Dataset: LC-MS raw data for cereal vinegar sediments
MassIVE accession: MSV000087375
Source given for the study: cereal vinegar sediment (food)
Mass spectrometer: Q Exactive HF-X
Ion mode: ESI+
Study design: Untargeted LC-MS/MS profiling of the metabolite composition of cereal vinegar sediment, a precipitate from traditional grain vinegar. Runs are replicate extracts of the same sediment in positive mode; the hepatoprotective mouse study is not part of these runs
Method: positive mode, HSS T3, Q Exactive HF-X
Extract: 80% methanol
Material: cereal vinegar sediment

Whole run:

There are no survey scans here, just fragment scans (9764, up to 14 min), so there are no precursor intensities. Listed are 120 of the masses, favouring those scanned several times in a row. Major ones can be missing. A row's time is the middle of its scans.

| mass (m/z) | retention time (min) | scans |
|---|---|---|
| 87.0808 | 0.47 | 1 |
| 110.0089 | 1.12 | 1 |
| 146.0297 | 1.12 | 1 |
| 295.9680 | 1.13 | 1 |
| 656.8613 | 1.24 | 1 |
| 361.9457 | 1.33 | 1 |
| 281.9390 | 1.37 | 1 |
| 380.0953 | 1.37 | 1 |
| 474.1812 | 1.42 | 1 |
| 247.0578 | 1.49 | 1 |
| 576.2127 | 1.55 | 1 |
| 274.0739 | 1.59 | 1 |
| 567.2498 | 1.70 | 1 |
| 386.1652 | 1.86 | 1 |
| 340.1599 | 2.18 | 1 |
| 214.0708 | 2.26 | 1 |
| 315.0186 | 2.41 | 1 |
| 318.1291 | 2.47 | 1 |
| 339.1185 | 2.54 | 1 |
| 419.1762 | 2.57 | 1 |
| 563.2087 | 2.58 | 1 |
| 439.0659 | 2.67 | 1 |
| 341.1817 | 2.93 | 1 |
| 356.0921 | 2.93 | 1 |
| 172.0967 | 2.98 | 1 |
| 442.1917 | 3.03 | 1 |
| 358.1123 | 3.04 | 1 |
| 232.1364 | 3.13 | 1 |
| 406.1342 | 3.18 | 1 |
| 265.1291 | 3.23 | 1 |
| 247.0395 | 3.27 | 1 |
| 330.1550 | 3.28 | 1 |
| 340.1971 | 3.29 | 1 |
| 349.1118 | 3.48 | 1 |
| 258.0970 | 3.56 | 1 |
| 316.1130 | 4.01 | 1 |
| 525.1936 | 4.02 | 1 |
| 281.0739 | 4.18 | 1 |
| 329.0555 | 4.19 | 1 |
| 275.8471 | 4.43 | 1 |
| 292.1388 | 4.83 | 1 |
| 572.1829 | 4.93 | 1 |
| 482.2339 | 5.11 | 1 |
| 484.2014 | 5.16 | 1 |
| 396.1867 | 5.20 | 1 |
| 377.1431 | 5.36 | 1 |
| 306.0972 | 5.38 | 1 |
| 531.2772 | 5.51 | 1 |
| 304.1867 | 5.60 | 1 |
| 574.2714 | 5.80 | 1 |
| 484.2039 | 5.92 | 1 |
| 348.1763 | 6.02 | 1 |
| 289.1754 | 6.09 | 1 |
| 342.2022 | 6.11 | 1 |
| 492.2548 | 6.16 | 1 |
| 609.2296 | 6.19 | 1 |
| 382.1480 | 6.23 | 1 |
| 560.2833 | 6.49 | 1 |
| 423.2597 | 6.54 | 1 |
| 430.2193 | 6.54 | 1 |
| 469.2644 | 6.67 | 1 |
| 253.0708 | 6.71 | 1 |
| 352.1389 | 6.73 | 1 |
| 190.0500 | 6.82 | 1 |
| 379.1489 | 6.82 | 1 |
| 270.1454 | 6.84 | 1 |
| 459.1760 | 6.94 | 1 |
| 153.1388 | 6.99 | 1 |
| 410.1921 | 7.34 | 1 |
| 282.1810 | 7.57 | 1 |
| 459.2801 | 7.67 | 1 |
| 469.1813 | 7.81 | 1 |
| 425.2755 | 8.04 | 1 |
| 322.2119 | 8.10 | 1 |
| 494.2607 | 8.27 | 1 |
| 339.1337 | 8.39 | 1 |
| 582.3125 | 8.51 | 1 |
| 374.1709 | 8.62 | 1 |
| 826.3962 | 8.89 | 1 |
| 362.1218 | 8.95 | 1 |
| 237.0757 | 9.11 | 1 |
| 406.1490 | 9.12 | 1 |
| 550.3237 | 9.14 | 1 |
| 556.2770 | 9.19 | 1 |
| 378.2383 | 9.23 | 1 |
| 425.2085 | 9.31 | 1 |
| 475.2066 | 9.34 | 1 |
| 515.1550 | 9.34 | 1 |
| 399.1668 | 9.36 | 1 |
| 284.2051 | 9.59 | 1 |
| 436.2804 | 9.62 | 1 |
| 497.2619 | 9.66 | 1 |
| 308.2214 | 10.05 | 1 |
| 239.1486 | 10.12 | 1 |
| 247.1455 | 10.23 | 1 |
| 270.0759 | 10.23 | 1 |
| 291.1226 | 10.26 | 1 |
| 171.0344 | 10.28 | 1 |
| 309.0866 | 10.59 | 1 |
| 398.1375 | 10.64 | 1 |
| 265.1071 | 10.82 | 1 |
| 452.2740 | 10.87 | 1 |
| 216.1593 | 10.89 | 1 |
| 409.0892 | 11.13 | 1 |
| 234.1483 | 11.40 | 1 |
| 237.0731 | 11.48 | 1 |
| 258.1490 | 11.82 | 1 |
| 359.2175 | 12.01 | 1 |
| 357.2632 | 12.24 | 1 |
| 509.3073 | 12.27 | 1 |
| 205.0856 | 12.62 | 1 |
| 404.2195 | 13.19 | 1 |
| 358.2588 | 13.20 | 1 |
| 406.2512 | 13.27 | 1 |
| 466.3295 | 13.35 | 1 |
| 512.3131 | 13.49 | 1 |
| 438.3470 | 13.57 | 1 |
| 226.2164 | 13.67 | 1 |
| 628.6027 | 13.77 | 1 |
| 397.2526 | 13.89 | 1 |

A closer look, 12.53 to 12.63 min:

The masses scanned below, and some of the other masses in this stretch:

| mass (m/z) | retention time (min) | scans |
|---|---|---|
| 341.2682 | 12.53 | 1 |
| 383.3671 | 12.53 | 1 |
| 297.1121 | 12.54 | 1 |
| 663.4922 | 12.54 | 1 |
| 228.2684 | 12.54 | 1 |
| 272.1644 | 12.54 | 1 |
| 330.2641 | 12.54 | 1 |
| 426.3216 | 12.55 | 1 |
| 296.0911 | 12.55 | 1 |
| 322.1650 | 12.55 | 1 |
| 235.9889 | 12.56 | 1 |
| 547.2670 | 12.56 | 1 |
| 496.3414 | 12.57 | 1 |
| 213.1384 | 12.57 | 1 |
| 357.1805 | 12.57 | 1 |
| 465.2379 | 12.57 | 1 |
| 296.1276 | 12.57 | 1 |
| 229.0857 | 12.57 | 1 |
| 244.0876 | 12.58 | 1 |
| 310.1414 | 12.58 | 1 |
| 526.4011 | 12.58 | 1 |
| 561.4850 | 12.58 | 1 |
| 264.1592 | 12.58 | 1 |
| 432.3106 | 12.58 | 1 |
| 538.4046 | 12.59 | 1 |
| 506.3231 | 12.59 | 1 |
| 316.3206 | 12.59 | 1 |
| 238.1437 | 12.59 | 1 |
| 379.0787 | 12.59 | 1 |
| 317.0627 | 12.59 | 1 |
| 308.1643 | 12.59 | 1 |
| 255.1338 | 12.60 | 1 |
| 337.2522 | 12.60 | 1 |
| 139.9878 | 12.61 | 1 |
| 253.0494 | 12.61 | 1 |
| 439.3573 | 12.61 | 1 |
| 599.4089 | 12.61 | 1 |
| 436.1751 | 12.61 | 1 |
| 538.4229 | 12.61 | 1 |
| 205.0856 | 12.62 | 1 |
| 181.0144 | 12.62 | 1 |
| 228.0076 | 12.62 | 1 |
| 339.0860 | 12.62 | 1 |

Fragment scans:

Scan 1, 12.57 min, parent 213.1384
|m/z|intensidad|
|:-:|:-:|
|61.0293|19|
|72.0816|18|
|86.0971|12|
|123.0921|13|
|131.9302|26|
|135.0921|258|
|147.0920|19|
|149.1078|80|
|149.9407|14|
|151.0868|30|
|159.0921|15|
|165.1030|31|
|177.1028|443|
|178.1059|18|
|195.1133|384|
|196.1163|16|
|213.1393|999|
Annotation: Precursor loses C6H6 to 135.0921. Small ions: 149.1078 C9H13N2+, 135.0921 C8H11N2+.

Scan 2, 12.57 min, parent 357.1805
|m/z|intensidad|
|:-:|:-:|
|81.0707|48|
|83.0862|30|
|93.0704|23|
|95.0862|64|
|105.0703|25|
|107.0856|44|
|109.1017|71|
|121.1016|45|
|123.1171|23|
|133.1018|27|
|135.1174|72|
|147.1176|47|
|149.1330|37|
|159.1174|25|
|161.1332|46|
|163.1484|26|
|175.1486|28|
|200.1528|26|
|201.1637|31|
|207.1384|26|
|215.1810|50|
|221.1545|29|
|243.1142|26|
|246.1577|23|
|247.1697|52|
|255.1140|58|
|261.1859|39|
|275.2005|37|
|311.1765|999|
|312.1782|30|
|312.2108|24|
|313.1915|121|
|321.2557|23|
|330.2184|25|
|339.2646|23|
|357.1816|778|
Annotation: Ion formula probably C20H25N2O4+. (p = 0.52).
Annotated peaks:
  m/z 357.1816 C20H25N2O4+ precursor
  m/z 313.1915 C19H25N2O2+ loss of CO2
  m/z 311.1765 C19H23N2O2+ loss of CH2O2
  m/z 255.1140 C15H15N2O2+ loss of C5H10O2
  m/z 247.1697 C16H23O2+ loss of C4H2N2O2
  m/z 215.1810 C16H23+ loss of C4H2N2O4
  m/z 161.1332 C12H17+ loss of C8H8N2O4
  m/z 147.1176 C11H15+
  m/z 135.1174 C10H15+
  m/z 121.1016 C9H13+
  m/z 109.1017 C8H13+
  m/z 107.0856 C8H11+
  m/z 95.0862 C7H11+
  m/z 81.0707 C6H9+

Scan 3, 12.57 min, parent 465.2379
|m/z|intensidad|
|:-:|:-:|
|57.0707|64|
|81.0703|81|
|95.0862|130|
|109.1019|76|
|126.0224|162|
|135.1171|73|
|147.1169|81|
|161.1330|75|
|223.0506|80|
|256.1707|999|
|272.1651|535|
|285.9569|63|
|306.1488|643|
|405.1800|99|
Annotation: Small ions: 161.1330 C12H17+, 147.1169 C11H15+, 135.1171 C10H15+, 109.1019 C8H13+, 95.0862 C7H11+, 81.0703 C6H9+, 57.0707 C4H9+.

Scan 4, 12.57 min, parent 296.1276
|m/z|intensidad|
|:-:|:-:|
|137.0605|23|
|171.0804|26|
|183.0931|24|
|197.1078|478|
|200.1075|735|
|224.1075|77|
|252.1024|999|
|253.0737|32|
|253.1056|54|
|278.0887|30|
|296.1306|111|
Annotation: Ion formula probably C18H18NO3+. Another ion of the same compound would help confirm this. (p = 0.62).
Annotated peaks:
  m/z 296.1306 C18H18NO3+ precursor
  m/z 252.1024 C16H14NO2+ loss of C2H4O
  m/z 224.1075 C15H14NO+ loss of C3H4O2
  m/z 200.1075 C13H14NO+ loss of C5H4O2

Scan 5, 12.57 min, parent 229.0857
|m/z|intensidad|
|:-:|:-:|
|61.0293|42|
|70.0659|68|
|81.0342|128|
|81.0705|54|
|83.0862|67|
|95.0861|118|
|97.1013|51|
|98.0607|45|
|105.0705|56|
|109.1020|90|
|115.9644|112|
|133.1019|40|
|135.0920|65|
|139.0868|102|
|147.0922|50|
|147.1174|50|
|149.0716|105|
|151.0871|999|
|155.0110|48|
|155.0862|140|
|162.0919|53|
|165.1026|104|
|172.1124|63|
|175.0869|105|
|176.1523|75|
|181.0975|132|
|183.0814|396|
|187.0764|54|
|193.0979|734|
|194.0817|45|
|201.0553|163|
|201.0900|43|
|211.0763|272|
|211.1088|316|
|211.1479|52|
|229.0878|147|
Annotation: Ion formula probably C14H13O3+.

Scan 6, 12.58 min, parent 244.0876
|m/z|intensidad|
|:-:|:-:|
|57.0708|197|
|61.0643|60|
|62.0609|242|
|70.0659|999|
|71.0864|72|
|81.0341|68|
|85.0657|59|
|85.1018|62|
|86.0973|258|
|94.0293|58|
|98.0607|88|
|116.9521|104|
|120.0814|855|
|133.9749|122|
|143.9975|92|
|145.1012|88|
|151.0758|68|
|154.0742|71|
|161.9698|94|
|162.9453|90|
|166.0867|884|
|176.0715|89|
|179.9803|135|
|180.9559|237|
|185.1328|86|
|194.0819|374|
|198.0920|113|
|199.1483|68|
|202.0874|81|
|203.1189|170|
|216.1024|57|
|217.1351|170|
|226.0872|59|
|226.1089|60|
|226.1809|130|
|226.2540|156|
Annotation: Small ions: 86.0973 C5H12N+, 85.0657 C5H9O+, 71.0864 C5H11+, 62.0609 C2H8NO+.

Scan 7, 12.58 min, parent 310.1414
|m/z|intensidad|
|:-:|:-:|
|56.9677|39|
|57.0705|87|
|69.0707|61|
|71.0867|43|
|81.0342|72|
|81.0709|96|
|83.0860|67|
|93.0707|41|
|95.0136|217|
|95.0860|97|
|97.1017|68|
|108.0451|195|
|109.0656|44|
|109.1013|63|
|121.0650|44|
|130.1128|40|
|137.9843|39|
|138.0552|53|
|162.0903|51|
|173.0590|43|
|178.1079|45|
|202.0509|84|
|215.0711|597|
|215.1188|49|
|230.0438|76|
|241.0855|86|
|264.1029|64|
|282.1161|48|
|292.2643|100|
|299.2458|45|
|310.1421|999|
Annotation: Small ions: 138.0552 C7H8NO2+, 121.0650 C8H9O+, 109.1013 C8H13+, 109.0656 C7H9O+, 108.0451 C6H6NO+, 97.1017 C7H13+, 95.0860 C7H11+, 95.0136 C5H3O2+, 93.0707 C7H9+, 83.0860 C6H11+, 81.0342 C5H5O+, 69.0707 C5H9+, 57.0705 C4H9+.

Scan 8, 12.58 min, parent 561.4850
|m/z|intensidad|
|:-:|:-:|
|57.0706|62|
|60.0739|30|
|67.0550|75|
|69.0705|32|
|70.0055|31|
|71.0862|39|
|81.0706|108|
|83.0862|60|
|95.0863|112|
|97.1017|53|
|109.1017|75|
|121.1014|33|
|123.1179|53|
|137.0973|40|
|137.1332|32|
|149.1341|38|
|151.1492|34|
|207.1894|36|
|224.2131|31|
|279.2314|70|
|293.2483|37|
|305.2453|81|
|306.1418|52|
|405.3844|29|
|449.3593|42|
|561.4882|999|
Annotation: Ion formula probably C34H66NaO4+. Another ion of the same compound would help confirm this. (p = 0.82).
Annotated peaks:
  m/z 561.4882 C34H66NaO4+ precursor
  m/z 293.2483 C19H33O2+
  m/z 279.2314 C16H32NaO2+
  m/z 151.1492 C11H19+
  m/z 149.1341 C11H17+
  m/z 137.1332 C10H17+
  m/z 137.0973 C9H13O+
  m/z 123.1179 C9H15+
  m/z 121.1014 C9H13+
  m/z 109.1017 C8H13+
  m/z 97.1017 C7H13+
  m/z 95.0863 C7H11+
  m/z 83.0862 C6H11+
  m/z 81.0706 C6H9+
  m/z 71.0862 C5H11+
  m/z 69.0705 C5H9+
  m/z 67.0550 C5H7+
  m/z 57.0706 C4H9+

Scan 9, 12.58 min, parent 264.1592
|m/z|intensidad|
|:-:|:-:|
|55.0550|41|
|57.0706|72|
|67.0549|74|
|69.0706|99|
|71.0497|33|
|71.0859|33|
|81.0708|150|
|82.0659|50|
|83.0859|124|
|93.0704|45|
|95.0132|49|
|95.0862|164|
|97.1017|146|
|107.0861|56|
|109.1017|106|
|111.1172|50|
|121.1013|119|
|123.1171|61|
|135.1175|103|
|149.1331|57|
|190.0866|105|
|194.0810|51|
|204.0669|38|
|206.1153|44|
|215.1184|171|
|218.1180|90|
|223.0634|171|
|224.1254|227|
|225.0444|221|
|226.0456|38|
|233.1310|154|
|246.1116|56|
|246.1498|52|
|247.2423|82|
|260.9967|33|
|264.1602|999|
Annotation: Ion formula C15H22NO3+; adduct and structure open. (p = 0.93).
Annotated peaks:
  m/z 264.1602 C15H22NO3+ precursor
  m/z 246.1498 C15H20NO2+ loss of H2O
  m/z 218.1180 C13H16NO2+ loss of C2H6O
  m/z 190.0866 C11H12NO2+ loss of C4H10O
  m/z 149.1331 C11H17+ loss of C4H5NO3
  m/z 135.1175 C10H15+ loss of C5H7NO3
  m/z 123.1171 C9H15+ loss of C6H7NO3
  m/z 121.1013 C9H13+ loss of C6H9NO3
  m/z 111.1172 C8H15+ loss of C7H7NO3
  m/z 109.1017 C8H13+ loss of C7H9NO3
  m/z 107.0861 C8H11+ loss of C7H11NO3
  m/z 97.1017 C7H13+ loss of C8H9NO3
  m/z 95.0862 C7H11+ loss of C8H11NO3
  m/z 95.0132 C5H3O2+ loss of C10H19NO
  m/z 93.0704 C7H9+ loss of C8H13NO3
  m/z 83.0859 C6H11+ loss of C9H11NO3
  m/z 82.0659 C5H8N+ loss of C10H14O3
  m/z 81.0708 C6H9+ loss of C9H13NO3
  m/z 71.0859 C5H11+ loss of C10H11NO3
  m/z 71.0497 C4H7O+ loss of C11H15NO2
  m/z 69.0706 C5H9+ loss of C10H13NO3
  m/z 67.0549 C5H7+ loss of C10H15NO3
  m/z 57.0706 C4H9+
  m/z 55.0550 C4H7+

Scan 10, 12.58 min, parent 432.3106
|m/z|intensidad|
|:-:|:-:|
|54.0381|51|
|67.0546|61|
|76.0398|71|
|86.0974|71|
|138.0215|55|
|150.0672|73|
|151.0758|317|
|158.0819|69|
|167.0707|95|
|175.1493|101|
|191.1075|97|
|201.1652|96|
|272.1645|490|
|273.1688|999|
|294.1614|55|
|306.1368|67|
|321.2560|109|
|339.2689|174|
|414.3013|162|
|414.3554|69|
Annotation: Ion formula probably C26H42NO4+.

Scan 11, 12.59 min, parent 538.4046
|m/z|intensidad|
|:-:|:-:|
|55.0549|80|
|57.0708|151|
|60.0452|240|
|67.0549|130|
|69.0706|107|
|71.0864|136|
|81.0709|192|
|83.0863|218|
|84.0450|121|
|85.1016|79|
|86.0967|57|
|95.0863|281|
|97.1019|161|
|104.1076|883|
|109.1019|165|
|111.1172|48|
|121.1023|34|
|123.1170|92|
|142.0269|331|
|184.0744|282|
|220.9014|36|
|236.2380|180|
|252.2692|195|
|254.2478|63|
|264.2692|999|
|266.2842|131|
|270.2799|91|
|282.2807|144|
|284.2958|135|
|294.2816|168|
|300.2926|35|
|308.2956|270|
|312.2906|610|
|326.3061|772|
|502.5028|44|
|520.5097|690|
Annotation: Small ions: 123.1170 C9H15+, 109.1019 C8H13+, 104.1076 C5H14NO+, 97.1019 C7H13+, 95.0863 C7H11+, 86.0967 C5H12N+, 85.1016 C6H13+, 84.0450 C4H6NO+, 83.0863 C6H11+, 71.0864 C5H11+, 69.0706 C5H9+, 67.0549 C5H7+, 60.0452 C2H6NO+, 55.0549 C4H7+.

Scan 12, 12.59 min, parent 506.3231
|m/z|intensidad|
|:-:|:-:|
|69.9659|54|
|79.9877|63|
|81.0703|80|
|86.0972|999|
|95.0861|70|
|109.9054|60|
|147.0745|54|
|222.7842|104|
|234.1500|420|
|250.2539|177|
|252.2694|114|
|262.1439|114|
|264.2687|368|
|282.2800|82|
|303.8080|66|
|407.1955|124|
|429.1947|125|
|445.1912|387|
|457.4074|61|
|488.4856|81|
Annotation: Small ions: 95.0861 C7H11+, 86.0972 C5H12N+, 81.0703 C6H9+.

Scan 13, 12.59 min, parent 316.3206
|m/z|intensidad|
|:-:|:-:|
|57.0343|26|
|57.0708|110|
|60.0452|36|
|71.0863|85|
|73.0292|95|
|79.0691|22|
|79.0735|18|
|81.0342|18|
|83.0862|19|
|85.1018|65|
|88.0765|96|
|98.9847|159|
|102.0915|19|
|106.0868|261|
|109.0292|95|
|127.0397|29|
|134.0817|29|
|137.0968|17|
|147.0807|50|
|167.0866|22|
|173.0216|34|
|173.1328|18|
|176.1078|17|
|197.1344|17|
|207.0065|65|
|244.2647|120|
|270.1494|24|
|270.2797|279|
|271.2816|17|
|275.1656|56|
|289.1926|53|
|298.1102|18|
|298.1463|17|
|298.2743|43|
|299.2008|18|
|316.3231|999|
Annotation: Ion formula C19H42NO2+; adduct and structure open. (p = 0.94).
Annotated peaks:
  m/z 316.3231 C19H42NO2+ precursor
  m/z 270.2797 C17H36NO+ loss of C2H6O
  m/z 244.2647 C15H34NO+ loss of C4H8O
  m/z 85.1018 C6H13+
  m/z 83.0862 C6H11+
  m/z 73.0292 C3H5O2+
  m/z 71.0863 C5H11+
  m/z 57.0708 C4H9+
  m/z 57.0343 C3H5O+

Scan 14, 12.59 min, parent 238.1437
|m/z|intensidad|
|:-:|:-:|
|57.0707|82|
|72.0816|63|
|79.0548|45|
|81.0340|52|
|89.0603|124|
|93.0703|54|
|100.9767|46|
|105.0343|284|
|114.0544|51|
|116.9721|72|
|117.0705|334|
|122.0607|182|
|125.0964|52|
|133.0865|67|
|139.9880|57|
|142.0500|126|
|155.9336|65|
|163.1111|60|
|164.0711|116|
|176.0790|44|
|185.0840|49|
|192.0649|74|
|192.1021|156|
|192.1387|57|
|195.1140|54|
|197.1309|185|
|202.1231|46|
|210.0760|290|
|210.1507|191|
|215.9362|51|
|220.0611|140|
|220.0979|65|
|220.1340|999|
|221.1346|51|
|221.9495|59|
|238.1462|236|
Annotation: Likely formula C13H19NO3 ([M+H]+, ion C13H20NO3+). (p = 0.86).
Annotated peaks:
  m/z 238.1462 C13H20NO3+ precursor
  m/z 220.1340 C13H18NO2+ loss of H2O
  m/z 210.1507 C12H20NO2+ loss of CO
  m/z 202.1231 C13H16NO+ loss of 2 H2O
  m/z 192.1387 C12H18NO+ loss of CH2O2
  m/z 192.1021 C11H14NO2+ loss of C2H6O
  m/z 164.0711 C9H10NO2+ loss of C4H10O
  m/z 142.0500 C6H8NO3+ loss of C7H12
  m/z 125.0964 C8H13O+ loss of C5H7NO2
  m/z 122.0607 C7H8NO+ loss of C6H12O2
  m/z 117.0705 C9H9+ loss of C4H11NO3
  m/z 105.0343 C7H5O+ loss of C6H15NO2
  m/z 93.0703 C7H9+ loss of C6H11NO3
  m/z 81.0340 C5H5O+ loss of C8H15NO2
  m/z 79.0548 C6H7+ loss of C7H13NO3
  m/z 72.0816 C4H10N+ loss of C9H10O3
  m/z 57.0707 C4H9+ loss of C9H11NO3

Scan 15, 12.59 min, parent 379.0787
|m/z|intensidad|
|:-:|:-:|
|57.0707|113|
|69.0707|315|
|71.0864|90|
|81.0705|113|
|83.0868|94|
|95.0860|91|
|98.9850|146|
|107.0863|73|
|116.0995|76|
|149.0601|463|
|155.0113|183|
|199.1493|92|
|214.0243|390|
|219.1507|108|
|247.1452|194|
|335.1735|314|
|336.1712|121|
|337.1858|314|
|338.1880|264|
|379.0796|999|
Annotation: Ion formula probably C19H16NaO7+. (p = 0.56).
Annotated peaks:
  m/z 379.0796 C19H16NaO7+ precursor
  m/z 214.0243 C10H7NaO4+•
  m/z 149.0601 C9H9O2+
  m/z 107.0863 C8H11+
  m/z 95.0860 C7H11+
  m/z 81.0705 C6H9+
  m/z 69.0707 C5H9+
  m/z 57.0707 C4H9+

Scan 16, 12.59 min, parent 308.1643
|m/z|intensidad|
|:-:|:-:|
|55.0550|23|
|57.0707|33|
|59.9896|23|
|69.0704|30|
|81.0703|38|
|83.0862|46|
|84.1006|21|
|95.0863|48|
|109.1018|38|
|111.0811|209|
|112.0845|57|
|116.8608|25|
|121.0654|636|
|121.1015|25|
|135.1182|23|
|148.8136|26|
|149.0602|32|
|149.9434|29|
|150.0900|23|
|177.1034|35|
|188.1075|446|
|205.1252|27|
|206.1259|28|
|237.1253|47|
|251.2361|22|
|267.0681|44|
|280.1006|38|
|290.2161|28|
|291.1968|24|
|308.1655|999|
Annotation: Ion formula C20H22NO2+; adduct and structure open. (p = 0.99).
Annotated peaks:
  m/z 308.1655 C20H22NO2+ precursor
  m/z 188.1075 C12H14NO+ loss of C8H8O
  m/z 149.0602 C9H9O2+ loss of C11H13N
  m/z 121.0654 C8H9O+ loss of C12H13NO
  m/z 111.0811 C7H11O+ loss of C13H11NO
  m/z 109.1018 C8H13+ loss of C12H9NO2
  m/z 95.0863 C7H11+
  m/z 83.0862 C6H11+
  m/z 81.0703 C6H9+
  m/z 69.0704 C5H9+
  m/z 57.0707 C4H9+

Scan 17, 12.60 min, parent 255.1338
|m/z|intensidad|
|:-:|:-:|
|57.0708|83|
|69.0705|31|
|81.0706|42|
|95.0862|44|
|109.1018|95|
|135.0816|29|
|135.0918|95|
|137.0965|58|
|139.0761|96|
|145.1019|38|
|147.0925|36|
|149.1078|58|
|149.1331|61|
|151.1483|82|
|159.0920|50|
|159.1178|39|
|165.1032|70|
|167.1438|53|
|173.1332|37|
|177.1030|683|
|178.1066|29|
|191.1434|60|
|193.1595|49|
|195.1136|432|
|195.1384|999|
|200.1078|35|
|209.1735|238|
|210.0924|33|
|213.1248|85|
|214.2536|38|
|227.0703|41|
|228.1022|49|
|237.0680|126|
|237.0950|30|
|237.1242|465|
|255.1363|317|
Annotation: Likely formula C12H18N2O4 ([M+H]+, ion C12H19N2O4+). (p = 0.84).
Annotated peaks:
  m/z 255.1363 C12H19N2O4+ precursor
  m/z 237.1242 C12H17N2O3+ loss of H2O
  m/z 213.1248 C10H17N2O3+ loss of C2H2O
  m/z 195.1136 C10H15N2O2+ loss of C2H4O2
  m/z 177.1030 C10H13N2O+ loss of C2H6O3
  m/z 167.1438 C11H19O+ loss of CN2O3
  m/z 165.1032 C9H13N2O+ loss of C3H6O3
  m/z 159.0920 C10H11N2+
  m/z 151.1483 C11H19+ loss of CN2O4
  m/z 149.1331 C11H17+ loss of CH2N2O4
  m/z 149.1078 C9H13N2+ loss of C3H6O4
  m/z 139.0761 C8H11O2+ loss of C4H8N2O2
  m/z 137.0965 C9H13O+ loss of C3H6N2O3
  m/z 135.0918 C8H11N2+ loss of C4H8O4
  m/z 109.1018 C8H13+ loss of C4H6N2O4
  m/z 95.0862 C7H11+ loss of C5H8N2O4
  m/z 81.0706 C6H9+ loss of C6H10N2O4
  m/z 57.0708 C4H9+ loss of C8H10N2O4

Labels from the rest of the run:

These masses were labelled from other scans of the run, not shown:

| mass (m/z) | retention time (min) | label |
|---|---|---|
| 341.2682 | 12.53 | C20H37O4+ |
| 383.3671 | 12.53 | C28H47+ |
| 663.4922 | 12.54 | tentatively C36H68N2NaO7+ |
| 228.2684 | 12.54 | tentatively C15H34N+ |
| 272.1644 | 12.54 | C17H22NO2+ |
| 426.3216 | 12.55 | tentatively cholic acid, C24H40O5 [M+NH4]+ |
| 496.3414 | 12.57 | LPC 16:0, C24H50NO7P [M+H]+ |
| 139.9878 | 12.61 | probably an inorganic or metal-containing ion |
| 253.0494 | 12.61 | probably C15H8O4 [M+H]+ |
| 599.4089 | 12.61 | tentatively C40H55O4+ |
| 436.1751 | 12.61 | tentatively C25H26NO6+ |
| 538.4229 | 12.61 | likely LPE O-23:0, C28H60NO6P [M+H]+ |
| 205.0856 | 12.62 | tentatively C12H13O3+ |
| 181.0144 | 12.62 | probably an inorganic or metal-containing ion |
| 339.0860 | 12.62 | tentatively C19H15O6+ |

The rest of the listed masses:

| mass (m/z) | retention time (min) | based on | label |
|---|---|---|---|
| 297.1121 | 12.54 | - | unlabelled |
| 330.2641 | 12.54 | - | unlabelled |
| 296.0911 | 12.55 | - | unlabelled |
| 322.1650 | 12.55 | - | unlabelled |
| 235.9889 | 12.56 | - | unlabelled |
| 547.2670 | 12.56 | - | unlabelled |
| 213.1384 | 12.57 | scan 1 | unlabelled |
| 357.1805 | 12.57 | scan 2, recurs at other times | tentatively C20H25N2O4+ (perhaps background, or a peak's tail) |
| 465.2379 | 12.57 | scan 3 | unlabelled |
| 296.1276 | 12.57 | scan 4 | tentatively C18H18NO3+ |
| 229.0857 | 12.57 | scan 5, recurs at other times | tentatively C14H13O3+ (perhaps background, or a peak's tail) |
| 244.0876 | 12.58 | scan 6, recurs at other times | unlabelled (perhaps background, or a peak's tail) |
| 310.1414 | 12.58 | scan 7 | unlabelled |
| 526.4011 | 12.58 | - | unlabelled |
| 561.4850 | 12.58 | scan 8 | tentatively C34H66NaO4+ |
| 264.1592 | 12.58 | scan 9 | C15H22NO3+ |
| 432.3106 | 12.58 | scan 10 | tentatively C26H42NO4+ |
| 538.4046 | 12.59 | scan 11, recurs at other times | unlabelled (perhaps background, or a peak's tail) |
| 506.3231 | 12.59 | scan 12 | unlabelled |
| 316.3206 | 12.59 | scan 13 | C19H42NO2+ |
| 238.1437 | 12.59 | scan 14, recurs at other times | probably C13H19NO3 [M+H]+ (perhaps background, or a peak's tail) |
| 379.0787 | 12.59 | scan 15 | tentatively C19H16NaO7+ |
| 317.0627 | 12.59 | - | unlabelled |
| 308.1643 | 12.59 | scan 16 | C20H22NO2+ |
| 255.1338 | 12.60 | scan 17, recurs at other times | probably C12H18N2O4 [M+H]+ (perhaps background, or a peak's tail) |
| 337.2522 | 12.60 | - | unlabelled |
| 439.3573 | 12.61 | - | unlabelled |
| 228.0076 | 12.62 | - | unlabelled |